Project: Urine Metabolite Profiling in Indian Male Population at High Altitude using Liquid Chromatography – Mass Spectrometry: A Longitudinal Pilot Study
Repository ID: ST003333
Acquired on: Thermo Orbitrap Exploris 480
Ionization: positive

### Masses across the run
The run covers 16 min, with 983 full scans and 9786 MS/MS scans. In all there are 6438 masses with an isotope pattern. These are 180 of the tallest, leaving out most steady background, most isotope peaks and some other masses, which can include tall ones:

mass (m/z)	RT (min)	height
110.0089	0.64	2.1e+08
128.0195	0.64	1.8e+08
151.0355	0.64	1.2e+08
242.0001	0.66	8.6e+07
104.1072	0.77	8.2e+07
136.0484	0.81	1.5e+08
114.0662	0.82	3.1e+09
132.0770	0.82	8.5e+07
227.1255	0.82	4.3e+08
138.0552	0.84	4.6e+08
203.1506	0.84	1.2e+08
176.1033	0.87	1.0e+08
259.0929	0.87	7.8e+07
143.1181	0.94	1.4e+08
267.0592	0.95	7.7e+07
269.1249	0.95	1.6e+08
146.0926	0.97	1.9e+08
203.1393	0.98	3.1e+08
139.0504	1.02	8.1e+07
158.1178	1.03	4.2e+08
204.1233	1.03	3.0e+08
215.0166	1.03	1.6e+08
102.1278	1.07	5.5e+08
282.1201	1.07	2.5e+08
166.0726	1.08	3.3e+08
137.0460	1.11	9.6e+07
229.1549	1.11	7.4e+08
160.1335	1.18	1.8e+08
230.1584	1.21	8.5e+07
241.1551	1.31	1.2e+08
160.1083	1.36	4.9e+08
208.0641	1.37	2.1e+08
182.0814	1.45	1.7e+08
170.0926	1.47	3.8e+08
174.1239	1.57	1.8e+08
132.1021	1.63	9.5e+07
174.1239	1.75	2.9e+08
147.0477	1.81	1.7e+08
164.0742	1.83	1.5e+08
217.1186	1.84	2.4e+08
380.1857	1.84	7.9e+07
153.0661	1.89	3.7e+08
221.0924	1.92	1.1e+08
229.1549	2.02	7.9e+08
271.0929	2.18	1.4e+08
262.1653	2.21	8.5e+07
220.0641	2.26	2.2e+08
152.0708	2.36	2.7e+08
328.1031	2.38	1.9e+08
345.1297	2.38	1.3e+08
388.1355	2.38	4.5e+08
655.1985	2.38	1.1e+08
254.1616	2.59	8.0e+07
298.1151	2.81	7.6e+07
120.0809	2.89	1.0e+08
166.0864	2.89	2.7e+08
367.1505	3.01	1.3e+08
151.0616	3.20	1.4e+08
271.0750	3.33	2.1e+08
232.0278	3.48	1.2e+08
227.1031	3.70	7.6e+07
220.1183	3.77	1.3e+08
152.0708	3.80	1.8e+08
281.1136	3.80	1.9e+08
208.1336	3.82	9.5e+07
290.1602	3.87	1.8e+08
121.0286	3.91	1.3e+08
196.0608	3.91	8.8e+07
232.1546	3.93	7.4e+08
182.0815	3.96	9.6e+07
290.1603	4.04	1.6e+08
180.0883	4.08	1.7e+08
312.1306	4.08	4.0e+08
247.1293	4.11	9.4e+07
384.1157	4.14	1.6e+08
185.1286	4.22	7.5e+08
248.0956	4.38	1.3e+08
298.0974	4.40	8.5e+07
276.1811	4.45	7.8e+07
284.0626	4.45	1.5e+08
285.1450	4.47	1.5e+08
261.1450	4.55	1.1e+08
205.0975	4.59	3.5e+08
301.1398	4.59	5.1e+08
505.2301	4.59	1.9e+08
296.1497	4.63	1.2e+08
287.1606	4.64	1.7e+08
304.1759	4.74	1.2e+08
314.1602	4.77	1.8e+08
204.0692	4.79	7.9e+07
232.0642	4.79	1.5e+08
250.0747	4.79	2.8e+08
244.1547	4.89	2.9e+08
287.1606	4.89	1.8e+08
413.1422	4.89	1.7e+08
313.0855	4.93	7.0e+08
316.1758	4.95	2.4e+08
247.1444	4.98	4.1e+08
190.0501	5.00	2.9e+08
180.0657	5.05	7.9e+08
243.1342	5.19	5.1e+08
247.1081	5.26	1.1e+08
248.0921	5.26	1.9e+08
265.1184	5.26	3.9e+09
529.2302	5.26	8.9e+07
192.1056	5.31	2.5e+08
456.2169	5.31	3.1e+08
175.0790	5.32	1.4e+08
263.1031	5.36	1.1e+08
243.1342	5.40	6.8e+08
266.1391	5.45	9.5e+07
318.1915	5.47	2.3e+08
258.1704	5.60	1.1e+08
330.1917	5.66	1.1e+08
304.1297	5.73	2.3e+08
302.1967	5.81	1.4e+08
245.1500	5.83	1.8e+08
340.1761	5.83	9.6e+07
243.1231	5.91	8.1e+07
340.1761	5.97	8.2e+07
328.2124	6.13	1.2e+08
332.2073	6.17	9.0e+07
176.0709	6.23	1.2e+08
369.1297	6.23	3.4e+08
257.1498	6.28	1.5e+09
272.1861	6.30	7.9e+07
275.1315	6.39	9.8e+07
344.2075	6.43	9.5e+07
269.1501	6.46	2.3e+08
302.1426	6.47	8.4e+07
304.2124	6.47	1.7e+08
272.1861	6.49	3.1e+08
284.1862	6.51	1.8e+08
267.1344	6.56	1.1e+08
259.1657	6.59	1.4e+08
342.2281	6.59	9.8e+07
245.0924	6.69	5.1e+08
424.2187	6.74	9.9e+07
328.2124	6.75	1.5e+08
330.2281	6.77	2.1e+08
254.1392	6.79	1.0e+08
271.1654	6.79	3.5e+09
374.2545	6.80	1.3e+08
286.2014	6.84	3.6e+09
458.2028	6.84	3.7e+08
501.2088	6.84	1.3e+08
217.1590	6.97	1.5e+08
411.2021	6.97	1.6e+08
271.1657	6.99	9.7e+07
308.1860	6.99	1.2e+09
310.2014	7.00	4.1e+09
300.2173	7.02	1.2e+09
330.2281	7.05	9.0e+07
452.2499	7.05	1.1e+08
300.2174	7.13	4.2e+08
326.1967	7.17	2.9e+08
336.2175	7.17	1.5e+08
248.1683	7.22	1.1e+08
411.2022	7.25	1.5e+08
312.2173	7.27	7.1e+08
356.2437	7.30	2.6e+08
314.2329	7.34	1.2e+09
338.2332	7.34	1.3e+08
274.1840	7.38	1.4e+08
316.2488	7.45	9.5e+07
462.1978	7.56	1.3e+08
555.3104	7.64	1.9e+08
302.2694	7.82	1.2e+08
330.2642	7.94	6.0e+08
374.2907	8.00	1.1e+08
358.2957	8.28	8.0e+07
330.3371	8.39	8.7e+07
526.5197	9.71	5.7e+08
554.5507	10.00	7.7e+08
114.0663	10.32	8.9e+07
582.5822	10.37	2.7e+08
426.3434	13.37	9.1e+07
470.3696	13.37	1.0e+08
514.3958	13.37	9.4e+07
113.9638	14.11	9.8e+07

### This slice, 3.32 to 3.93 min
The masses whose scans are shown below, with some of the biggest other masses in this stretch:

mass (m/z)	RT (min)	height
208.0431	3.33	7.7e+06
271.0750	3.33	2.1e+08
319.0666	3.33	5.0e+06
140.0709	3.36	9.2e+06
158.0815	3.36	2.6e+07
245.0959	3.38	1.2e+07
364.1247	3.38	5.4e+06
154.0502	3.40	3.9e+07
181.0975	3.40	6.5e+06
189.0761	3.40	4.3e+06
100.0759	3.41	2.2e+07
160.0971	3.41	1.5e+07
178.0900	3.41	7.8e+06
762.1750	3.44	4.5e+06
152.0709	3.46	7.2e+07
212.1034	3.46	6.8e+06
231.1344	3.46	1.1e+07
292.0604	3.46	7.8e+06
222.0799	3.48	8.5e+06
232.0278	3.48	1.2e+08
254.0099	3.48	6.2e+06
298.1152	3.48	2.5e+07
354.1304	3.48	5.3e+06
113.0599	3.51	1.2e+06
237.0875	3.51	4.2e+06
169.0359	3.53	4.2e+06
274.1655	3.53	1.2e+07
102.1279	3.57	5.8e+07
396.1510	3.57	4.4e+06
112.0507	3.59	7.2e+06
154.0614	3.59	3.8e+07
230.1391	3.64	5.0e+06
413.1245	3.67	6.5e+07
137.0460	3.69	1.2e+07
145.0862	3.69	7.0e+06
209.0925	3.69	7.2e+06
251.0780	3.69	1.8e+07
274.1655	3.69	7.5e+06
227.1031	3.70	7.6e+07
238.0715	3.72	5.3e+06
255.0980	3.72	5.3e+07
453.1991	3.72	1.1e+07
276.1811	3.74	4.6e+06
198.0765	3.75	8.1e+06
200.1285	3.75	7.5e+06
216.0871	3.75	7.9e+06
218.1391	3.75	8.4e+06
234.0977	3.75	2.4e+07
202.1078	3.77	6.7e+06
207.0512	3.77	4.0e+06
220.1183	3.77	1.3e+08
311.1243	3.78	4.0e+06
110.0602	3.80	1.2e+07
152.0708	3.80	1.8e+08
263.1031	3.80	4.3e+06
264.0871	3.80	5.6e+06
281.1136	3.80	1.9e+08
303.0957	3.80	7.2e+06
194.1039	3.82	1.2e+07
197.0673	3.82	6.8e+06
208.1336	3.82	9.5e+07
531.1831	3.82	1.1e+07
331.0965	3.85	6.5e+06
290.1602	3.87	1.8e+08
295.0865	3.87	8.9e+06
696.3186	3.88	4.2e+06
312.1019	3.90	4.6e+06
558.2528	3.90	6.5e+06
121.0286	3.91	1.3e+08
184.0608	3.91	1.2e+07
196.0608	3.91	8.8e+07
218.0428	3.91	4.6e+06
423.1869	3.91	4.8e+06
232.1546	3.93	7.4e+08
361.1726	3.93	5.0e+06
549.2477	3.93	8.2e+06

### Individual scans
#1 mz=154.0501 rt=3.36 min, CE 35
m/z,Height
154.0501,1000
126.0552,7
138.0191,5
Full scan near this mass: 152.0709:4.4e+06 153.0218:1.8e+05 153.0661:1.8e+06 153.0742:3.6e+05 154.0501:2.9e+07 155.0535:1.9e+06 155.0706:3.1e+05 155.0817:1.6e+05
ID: Ion C7H8NO3+, likely [M+H]+ of C7H7NO3; structure open.
Peak assignments: 126.0552: C6H8NO2+ loss of CO | 138.0191: C6H4NO3+ loss of CH4 | 154.0501: C7H8NO3+ precursor

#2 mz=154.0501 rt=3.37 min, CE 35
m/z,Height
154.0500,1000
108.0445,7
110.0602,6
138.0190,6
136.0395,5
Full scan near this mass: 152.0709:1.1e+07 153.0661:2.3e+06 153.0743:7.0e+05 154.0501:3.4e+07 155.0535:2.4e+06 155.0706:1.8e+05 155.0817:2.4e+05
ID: Ion C7H8NO3+, likely [M+H]+ of C7H7NO3; structure open.
Peak assignments: 108.0445: C6H6NO+ loss of CH2O2 | 110.0602: C6H8NO+ loss of CO2 | 136.0395: C7H6NO2+ loss of H2O | 138.0190: C6H4NO3+ loss of CH4 | 154.0500: C7H8NO3+ precursor
Ranked candidates for C7H7NO3 [M+H]+: 5-Aminosalicylic acid, Nc1ccc(O)c(C(=O)O)c1, p=17% | 3-amino-4-hydroxybenzoic acid, Nc1cc(C(=O)O)ccc1O, p=6% | 1-Methyl-6-oxo-1,6-dihydropyridine-3-carboxylic acid, Cn1cc(C(=O)O)ccc1=O, p=6% | other, p=71%

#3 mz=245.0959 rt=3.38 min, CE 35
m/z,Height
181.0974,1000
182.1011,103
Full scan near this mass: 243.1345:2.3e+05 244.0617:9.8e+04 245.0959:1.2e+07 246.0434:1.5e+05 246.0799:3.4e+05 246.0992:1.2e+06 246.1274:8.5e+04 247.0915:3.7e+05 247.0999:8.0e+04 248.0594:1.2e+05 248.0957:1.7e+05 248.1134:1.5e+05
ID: [M+H]+ of C10H16N2O3S; a weak lead is Cyclo(L-Pro-OMet), C[S+]([O-])CCC1NC(=O)C2CCCN2C1=O or something close to it.
Peak assignments: 181.0974: C9H13N2O2+ loss of CH4OS

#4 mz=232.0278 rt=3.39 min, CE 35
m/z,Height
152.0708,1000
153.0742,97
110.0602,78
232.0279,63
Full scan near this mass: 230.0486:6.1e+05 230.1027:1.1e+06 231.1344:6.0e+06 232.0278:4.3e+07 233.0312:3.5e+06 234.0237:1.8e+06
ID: Best structure, with high confidence: Paracetamol sulfate, CC(=O)Nc1ccc(OS(=O)(=O)O)cc1 (C8H9NO5S, [M+H]+).
Peak assignments: 110.0602: C6H8NO+ | 152.0708: C8H10NO2+ (piece *Oc1ccc(NC(C)=O)cc1) | 232.0279: C8H10NO5S+ precursor
Ranked candidates for C8H9NO5S [M+H]+: Paracetamol sulfate, CC(=O)Nc1ccc(OS(=O)(=O)O)cc1, p=91% | other, p=9%

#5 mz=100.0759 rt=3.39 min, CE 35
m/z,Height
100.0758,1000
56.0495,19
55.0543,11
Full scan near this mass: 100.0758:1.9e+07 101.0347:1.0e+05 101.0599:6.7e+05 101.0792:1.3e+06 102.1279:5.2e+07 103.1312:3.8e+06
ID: The ion is C5H10NO+.
Peak assignments: 55.0543: C4H7+ loss of CH3NO | 56.0495: C3H6N+ loss of C2H4O | 100.0758: C5H10NO+ precursor

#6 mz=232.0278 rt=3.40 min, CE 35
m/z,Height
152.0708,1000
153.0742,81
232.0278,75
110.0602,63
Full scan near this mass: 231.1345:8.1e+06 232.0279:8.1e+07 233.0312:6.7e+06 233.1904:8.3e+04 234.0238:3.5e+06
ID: Best structure, with high confidence: Paracetamol sulfate, CC(=O)Nc1ccc(OS(=O)(=O)O)cc1 (C8H9NO5S, [M+H]+). Class: Organic sulfuric acids and derivatives.
Peak assignments: 110.0602: C6H8NO+ | 152.0708: C8H10NO2+ (piece *Oc1ccc(NC(C)=O)cc1) | 232.0278: C8H10NO5S+ precursor
Ranked candidates for C8H9NO5S [M+H]+: Paracetamol sulfate, CC(=O)Nc1ccc(OS(=O)(=O)O)cc1, p=91% | other, p=9%

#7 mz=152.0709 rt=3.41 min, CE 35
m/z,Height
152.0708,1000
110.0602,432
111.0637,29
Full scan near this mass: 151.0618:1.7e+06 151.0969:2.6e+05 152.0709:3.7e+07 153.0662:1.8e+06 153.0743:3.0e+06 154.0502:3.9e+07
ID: Elutes with scan 4, which has this ion among its fragments, so it may be a piece formed before the scan. From this scan alone: The ion is C8H10NO2+. May be an in-source fragment.
Peak assignments: 110.0602: C6H8NO+ loss of C2H2O | 152.0708: C8H10NO2+ precursor

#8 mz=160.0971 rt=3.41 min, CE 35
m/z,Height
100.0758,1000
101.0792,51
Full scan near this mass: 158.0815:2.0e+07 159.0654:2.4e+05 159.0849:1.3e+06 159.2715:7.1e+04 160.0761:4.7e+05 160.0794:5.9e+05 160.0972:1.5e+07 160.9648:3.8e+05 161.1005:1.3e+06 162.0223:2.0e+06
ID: Ion C7H14NO3+, likely [M+H]+ of C7H13NO3; structure open.
Peak assignments: 100.0758: C5H10NO+ loss of C2H4O2
Ranked candidates for C7H13NO3 [M+H]+: C2:0 N-Acyl 5-aminovaleric acid, CC(=O)NCCCCC(=O)O, p=36% | other, p=64%

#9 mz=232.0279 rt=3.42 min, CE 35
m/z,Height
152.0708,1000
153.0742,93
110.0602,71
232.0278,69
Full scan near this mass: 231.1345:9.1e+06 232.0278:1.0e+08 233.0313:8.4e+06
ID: Best structure, with high confidence: Paracetamol sulfate, CC(=O)Nc1ccc(OS(=O)(=O)O)cc1 (C8H9NO5S, [M+H]+).
Peak assignments: 110.0602: C6H8NO+ | 152.0708: C8H10NO2+ (piece *Oc1ccc(NC(C)=O)cc1) | 232.0278: C8H10NO5S+ precursor
Ranked candidates for C8H9NO5S [M+H]+: Paracetamol sulfate, CC(=O)Nc1ccc(OS(=O)(=O)O)cc1, p=91% | other, p=9%

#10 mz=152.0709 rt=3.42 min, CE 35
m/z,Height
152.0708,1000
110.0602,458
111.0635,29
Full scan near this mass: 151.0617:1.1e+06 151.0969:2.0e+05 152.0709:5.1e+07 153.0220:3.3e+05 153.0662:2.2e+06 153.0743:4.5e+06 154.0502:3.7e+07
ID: Elutes with scan 4, which has this ion among its fragments, so it may be a piece broken off in the ion source. Going by this scan only: The ion is C8H10NO2+. May be an in-source fragment.
Peak assignments: 110.0602: C6H8NO+ loss of C2H2O | 152.0708: C8H10NO2+ precursor

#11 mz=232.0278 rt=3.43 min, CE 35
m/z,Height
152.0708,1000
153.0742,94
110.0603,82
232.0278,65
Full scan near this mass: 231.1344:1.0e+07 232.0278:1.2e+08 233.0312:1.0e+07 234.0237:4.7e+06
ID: Best structure, with high confidence: Paracetamol sulfate, CC(=O)Nc1ccc(OS(=O)(=O)O)cc1 (C8H9NO5S, [M+H]+).
Peak assignments: 110.0603: C6H8NO+ | 152.0708: C8H10NO2+ (piece *Oc1ccc(NC(C)=O)cc1) | 232.0278: C8H10NO5S+ precursor
Ranked candidates for C8H9NO5S [M+H]+: Paracetamol sulfate, CC(=O)Nc1ccc(OS(=O)(=O)O)cc1, p=91% | other, p=9%

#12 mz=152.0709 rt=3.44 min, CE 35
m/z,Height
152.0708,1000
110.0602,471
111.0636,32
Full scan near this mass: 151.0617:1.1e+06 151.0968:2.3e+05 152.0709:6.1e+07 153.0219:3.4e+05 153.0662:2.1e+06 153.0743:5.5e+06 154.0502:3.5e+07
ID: Appears at about the same time as scan 4, whose fragments include this mass, so it may be a piece formed before the scan. Going by this scan only: The ion is C8H10NO2+. May be an in-source fragment.
Peak assignments: 110.0602: C6H8NO+ loss of C2H2O | 152.0708: C8H10NO2+ precursor

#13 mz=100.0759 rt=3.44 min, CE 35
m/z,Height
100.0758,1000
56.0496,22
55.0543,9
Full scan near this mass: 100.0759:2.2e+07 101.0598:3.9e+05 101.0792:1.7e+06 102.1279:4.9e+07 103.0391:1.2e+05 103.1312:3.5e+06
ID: The ion is C5H10NO+.
Peak assignments: 55.0543: C4H7+ loss of CH3NO | 56.0496: C3H6N+ loss of C2H4O | 100.0758: C5H10NO+ precursor

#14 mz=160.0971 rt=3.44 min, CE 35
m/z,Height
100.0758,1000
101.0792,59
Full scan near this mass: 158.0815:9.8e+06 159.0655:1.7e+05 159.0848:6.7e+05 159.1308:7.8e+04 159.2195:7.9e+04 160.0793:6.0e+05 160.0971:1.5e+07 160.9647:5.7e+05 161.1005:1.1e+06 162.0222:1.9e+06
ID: Ion C7H14NO3+, likely [M+H]+ of C7H13NO3; structure open.
Peak assignments: 100.0758: C5H10NO+ loss of C2H4O2
Ranked candidates for C7H13NO3 [M+H]+: C2:0 N-Acyl 5-aminovaleric acid, CC(=O)NCCCCC(=O)O, p=36% | other, p=64%

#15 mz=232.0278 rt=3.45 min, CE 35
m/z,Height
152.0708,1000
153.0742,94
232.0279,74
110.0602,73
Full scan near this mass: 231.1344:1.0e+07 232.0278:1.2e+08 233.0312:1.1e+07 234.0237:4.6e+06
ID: Best structure, with high confidence: Paracetamol sulfate, CC(=O)Nc1ccc(OS(=O)(=O)O)cc1 (C8H9NO5S, [M+H]+).
Peak assignments: 110.0602: C6H8NO+ | 152.0708: C8H10NO2+ (piece *Oc1ccc(NC(C)=O)cc1) | 232.0279: C8H10NO5S+ precursor
Ranked candidates for C8H9NO5S [M+H]+: Paracetamol sulfate, CC(=O)Nc1ccc(OS(=O)(=O)O)cc1, p=91% | other, p=9%

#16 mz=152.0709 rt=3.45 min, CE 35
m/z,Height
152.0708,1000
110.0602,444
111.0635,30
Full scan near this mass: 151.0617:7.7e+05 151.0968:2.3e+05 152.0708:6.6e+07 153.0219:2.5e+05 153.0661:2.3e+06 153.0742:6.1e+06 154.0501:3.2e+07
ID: Comes out with scan 4, which has this ion among its fragments, so it may be a piece broken off in the ion source. Without that clue: The ion is C8H10NO2+. May be an in-source fragment.
Peak assignments: 110.0602: C6H8NO+ loss of C2H2O | 152.0708: C8H10NO2+ precursor

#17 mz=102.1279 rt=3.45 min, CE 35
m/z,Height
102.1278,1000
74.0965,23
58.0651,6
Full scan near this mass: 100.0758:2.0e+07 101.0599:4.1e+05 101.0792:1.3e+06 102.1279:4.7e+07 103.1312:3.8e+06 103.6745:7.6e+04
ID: Ion C6H16N+, likely [M+H]+ of C6H15N; structure open.
Peak assignments: 58.0651: C3H8N+ loss of C3H8 | 74.0965: C4H12N+ loss of C2H4 | 102.1278: C6H16N+ precursor
Ranked candidates for C6H15N [M+H]+: Triethylamine, CCN(CC)CC, p=45% | other, p=55%

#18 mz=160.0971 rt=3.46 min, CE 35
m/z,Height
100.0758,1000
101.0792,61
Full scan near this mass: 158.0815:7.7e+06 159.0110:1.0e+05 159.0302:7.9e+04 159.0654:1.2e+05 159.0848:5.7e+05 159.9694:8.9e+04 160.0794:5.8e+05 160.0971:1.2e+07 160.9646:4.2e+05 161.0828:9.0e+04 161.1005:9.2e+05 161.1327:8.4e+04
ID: Ion C7H14NO3+, likely [M+H]+ of C7H13NO3; structure open.
Peak assignments: 100.0758: C5H10NO+ loss of C2H4O2
Ranked candidates for C7H13NO3 [M+H]+: C2:0 N-Acyl 5-aminovaleric acid, CC(=O)NCCCCC(=O)O, p=36% | other, p=64%

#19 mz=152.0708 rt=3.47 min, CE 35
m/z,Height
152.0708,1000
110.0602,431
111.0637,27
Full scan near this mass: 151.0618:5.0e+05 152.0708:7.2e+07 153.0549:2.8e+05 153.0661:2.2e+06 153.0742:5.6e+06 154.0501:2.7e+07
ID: Appears at about the same time as scan 4, which has this ion among its fragments, so it may be a piece formed before the scan. From this scan alone: The ion is C8H10NO2+. May be an in-source fragment.
Peak assignments: 110.0602: C6H8NO+ loss of C2H2O | 152.0708: C8H10NO2+ precursor

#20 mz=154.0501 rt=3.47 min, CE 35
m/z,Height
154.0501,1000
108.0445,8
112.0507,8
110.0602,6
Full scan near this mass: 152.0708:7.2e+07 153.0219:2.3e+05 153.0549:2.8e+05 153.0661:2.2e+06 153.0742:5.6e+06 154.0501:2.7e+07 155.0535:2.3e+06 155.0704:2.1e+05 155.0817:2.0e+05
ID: The ion is C7H8NO3+.
Peak assignments: 108.0445: C6H6NO+ loss of CH2O2 | 110.0602: C6H8NO+ loss of CO2 | 154.0501: C7H8NO3+ precursor

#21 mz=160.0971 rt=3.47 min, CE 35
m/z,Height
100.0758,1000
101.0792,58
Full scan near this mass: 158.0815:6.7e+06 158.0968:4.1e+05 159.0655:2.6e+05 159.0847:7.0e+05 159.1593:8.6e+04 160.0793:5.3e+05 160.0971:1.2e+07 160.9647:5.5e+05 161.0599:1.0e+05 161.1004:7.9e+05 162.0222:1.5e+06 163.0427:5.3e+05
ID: Ion C7H14NO3+, likely [M+H]+ of C7H13NO3; structure open.
Peak assignments: 100.0758: C5H10NO+ loss of C2H4O2
Ranked candidates for C7H13NO3 [M+H]+: C2:0 N-Acyl 5-aminovaleric acid, CC(=O)NCCCCC(=O)O, p=36% | other, p=64%

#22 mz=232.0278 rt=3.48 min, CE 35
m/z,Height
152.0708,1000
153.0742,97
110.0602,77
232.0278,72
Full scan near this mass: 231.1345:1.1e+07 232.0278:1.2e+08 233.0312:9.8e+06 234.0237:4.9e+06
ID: Best structure, with high confidence: Paracetamol sulfate, CC(=O)Nc1ccc(OS(=O)(=O)O)cc1 (C8H9NO5S, [M+H]+). Class: Organic sulfuric acids and derivatives.
Peak assignments: 110.0602: C6H8NO+ | 152.0708: C8H10NO2+ (piece *Oc1ccc(NC(C)=O)cc1) | 232.0278: C8H10NO5S+ precursor
Ranked candidates for C8H9NO5S [M+H]+: Paracetamol sulfate, CC(=O)Nc1ccc(OS(=O)(=O)O)cc1, p=91% | other, p=9%

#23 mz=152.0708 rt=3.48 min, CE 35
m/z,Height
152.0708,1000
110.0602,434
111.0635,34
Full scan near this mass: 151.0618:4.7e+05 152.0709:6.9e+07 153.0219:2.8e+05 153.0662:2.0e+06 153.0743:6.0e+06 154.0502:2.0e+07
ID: Comes out with scan 4, whose fragments include this mass, so it may be a piece broken off in the ion source. From this scan alone: The ion is C8H10NO2+. May be an in-source fragment.
Peak assignments: 110.0602: C6H8NO+ loss of C2H2O | 152.0708: C8H10NO2+ precursor

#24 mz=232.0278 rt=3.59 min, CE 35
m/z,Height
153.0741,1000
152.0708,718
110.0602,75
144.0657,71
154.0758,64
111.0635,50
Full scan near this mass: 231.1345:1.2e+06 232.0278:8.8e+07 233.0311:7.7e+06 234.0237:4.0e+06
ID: The ion is C8H10NO5S+. Much of the strong signal is not assigned to this ion.

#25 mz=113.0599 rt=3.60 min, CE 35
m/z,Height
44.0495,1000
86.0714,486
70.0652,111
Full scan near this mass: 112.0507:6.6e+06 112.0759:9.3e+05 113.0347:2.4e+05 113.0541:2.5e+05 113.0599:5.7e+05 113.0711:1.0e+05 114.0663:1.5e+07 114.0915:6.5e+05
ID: By mass alone: 44.0495 C2H6N+. The spectrum may be mixed.

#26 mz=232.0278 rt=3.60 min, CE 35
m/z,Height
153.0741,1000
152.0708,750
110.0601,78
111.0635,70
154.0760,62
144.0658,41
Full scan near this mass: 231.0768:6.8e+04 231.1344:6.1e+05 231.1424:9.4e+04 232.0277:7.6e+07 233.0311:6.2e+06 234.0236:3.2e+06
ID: The ion is C8H10NO5S+. Much of the strong signal is not assigned to this ion.

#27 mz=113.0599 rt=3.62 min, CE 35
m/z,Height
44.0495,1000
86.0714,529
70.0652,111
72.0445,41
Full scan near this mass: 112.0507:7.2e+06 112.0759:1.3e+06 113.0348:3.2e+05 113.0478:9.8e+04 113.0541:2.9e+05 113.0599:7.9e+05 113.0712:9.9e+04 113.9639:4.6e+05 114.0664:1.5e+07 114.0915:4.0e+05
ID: By mass alone: 44.0495 C2H6N+. The spectrum may be mixed.

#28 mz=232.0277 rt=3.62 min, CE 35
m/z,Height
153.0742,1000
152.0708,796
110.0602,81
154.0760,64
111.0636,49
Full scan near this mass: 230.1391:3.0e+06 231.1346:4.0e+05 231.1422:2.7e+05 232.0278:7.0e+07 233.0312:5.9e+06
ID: The ion is C8H10NO5S+. Much of the strong signal is not assigned to this ion.

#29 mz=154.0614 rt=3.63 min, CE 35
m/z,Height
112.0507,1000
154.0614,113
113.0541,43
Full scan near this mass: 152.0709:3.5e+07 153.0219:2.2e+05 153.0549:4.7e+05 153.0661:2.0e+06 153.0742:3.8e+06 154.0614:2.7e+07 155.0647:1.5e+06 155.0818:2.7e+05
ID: Ion C6H8N3O2+, likely [M+H]+ of C6H7N3O2; structure open.
Peak assignments: 112.0507: C4H6N3O+ loss of C2H2O | 154.0614: C6H8N3O2+ precursor

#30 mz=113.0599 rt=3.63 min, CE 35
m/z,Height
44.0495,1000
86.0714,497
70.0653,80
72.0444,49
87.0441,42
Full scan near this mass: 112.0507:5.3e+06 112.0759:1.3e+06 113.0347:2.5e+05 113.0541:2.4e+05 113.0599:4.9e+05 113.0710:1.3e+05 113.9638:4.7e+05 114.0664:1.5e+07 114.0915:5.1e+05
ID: By mass alone: 44.0495 C2H6N+. The spectrum may be mixed.

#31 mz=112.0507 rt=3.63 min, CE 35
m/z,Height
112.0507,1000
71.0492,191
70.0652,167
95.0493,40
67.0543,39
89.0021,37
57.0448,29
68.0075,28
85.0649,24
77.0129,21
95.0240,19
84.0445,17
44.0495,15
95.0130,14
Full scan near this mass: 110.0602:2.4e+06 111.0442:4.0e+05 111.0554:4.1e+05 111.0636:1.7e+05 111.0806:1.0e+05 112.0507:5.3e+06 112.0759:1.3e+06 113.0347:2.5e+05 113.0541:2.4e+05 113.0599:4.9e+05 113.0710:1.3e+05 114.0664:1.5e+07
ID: Elutes with scan 29, whose fragments include this mass, so it may be a piece formed before the scan. Going by this scan only: Best ion formula, uncertain: C4H6N3O+.

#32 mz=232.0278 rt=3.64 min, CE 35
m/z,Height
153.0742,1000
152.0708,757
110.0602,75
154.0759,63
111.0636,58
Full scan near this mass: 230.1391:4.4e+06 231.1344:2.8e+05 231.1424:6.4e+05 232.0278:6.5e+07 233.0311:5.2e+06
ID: The ion is C8H10NO5S+. Much of the strong signal is not assigned to this ion.

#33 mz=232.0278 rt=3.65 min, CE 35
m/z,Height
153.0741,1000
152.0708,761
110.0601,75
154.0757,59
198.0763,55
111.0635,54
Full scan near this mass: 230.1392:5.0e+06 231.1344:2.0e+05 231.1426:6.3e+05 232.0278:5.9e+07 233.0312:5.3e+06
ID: The ion is C8H10NO5S+. Much of the strong signal is not assigned to this ion.

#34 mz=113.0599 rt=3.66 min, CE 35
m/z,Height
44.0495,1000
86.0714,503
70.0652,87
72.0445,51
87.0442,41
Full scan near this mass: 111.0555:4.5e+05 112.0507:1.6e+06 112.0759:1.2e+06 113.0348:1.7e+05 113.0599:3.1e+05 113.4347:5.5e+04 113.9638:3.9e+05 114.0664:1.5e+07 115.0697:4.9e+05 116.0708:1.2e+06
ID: By mass alone: 72.0445 C3H6NO+, 44.0495 C2H6N+.

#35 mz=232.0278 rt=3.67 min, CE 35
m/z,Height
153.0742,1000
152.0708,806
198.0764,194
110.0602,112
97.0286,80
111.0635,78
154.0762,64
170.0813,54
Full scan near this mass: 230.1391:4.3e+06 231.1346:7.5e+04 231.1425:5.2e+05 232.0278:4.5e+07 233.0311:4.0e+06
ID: The ion is C8H10NO5S+. Much of the strong signal is not assigned to this ion.

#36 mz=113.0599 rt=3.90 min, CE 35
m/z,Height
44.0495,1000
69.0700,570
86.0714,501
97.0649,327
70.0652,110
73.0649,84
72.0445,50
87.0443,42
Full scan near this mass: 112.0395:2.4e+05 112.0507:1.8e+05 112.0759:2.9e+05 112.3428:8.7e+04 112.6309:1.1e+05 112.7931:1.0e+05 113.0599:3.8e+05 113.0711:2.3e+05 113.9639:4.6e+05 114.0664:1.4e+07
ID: Neutral losses: CO2 to 69.0700. By mass alone: 97.0649 C6H9O+, 73.0649 C4H9O+, 72.0445 C3H6NO+, 69.0700 C5H9+, 44.0495 C2H6N+. The spectrum may be mixed.

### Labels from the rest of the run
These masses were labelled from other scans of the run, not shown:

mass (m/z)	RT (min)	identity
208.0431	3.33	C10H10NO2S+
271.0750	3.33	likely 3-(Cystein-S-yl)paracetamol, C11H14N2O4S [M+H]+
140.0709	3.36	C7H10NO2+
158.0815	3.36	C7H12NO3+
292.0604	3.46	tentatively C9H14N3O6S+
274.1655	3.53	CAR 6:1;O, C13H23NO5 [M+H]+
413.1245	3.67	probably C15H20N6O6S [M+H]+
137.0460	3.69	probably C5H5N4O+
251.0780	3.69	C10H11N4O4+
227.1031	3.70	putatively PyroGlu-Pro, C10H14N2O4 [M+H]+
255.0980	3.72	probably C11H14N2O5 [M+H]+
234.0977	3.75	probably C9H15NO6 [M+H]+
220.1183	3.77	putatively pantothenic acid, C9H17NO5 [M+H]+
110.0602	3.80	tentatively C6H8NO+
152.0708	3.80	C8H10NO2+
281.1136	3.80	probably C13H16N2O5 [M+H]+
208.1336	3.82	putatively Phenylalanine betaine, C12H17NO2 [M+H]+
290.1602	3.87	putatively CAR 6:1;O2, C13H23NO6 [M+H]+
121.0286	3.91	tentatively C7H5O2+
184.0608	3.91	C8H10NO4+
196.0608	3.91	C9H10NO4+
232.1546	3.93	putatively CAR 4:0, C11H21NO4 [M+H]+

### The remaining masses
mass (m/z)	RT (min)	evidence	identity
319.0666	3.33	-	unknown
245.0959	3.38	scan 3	tentatively Cyclo(L-Pro-OMet) or an isomer, C10H16N2O3S [M+H]+
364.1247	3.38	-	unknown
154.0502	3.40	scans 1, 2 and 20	probably C7H7NO3 [M+H]+
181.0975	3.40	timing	probably an in-source fragment of the molecule that gives 245.0959 (tentatively Cyclo(L-Pro-OMet) or an isomer)
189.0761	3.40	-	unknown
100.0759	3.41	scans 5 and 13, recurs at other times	C5H10NO+ (perhaps background, or a peak's tail)
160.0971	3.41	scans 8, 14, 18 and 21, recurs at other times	probably C7H13NO3 [M+H]+ (perhaps background, or a peak's tail)
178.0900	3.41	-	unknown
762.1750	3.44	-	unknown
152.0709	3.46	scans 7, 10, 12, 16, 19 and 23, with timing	C8H10NO2+, probably an in-source fragment of the molecule that gives 232.0278 (Paracetamol sulfate)
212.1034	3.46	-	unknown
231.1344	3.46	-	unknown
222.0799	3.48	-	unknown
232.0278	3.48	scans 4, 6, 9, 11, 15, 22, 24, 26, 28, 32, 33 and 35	Paracetamol sulfate, C8H9NO5S [M+H]+
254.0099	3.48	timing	probably [M+Na]+ of the molecule that gives 232.0278 (Paracetamol sulfate)
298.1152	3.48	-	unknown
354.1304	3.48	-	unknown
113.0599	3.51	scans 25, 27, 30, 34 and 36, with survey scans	probably an isotope peak of 110.0602
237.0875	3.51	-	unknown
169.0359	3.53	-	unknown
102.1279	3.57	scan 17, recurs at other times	probably C6H15N [M+H]+ (perhaps background, or a peak's tail)
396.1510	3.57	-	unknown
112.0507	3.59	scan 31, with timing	C4H6N3O+, probably an in-source fragment of the molecule that gives 154.0614 (C6H7N3O2)
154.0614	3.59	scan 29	probably C6H7N3O2 [M+H]+
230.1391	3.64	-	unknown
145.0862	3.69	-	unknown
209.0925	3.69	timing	probably [M+H-H2O]+ of the molecule that gives 227.1031 (putatively PyroGlu-Pro)
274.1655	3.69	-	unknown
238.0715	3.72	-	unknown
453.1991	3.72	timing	probably [2M+H]+ of the molecule that gives 227.1031 (putatively PyroGlu-Pro)
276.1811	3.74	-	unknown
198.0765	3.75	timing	probably [M+H-2H2O]+ of the molecule that gives 234.0977 (C9H15NO6)
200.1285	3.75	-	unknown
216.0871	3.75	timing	probably [M+H-H2O]+ of the molecule that gives 234.0977 (C9H15NO6)
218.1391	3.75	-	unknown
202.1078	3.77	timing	probably [M+H-H2O]+ of the molecule that gives 220.1183 (putatively pantothenic acid)
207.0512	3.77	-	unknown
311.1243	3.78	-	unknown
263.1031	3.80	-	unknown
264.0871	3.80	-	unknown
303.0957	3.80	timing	probably [M+Na]+ of the molecule that gives 281.1136 (C13H16N2O5)
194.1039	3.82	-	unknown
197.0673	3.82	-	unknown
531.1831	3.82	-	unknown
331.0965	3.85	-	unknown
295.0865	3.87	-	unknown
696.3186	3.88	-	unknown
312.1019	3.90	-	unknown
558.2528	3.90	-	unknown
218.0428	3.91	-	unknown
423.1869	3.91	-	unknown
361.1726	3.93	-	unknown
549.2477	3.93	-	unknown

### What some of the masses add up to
- At 3.38 min, 2 masses probably come from one molecule, tentatively Cyclo(L-Pro-OMet) or an isomer (C10H16N2O3S): 245.0959 [M+H]+ and 181.0975 fragment.
- At 3.48 min, 3 masses probably come from one molecule, Paracetamol sulfate (C8H9NO5S): 232.0278 [M+H]+, 254.0099 [M+Na]+ and 152.0709 fragment.
- At 3.59 min, 2 masses probably come from one molecule, C6H7N3O2: 154.0614 [M+H]+ and 112.0507 fragment.
- At 3.70 min, 3 masses probably come from one molecule, putatively PyroGlu-Pro (C10H14N2O4): 227.1031 [M+H]+, 209.0925 [M+H-H2O]+ and 453.1991 [2M+H]+.
- At 3.75 min, 3 masses probably come from one molecule, C9H15NO6: 234.0977 [M+H]+, 216.0871 [M+H-H2O]+ and 198.0765 [M+H-2H2O]+.
- At 3.77 min, 2 masses probably come from one molecule, putatively pantothenic acid (C9H17NO5): 220.1183 [M+H]+ and 202.1078 [M+H-H2O]+.
- At 3.80 min, 2 masses probably come from one molecule, C13H16N2O5: 281.1136 [M+H]+ and 303.0957 [M+Na]+.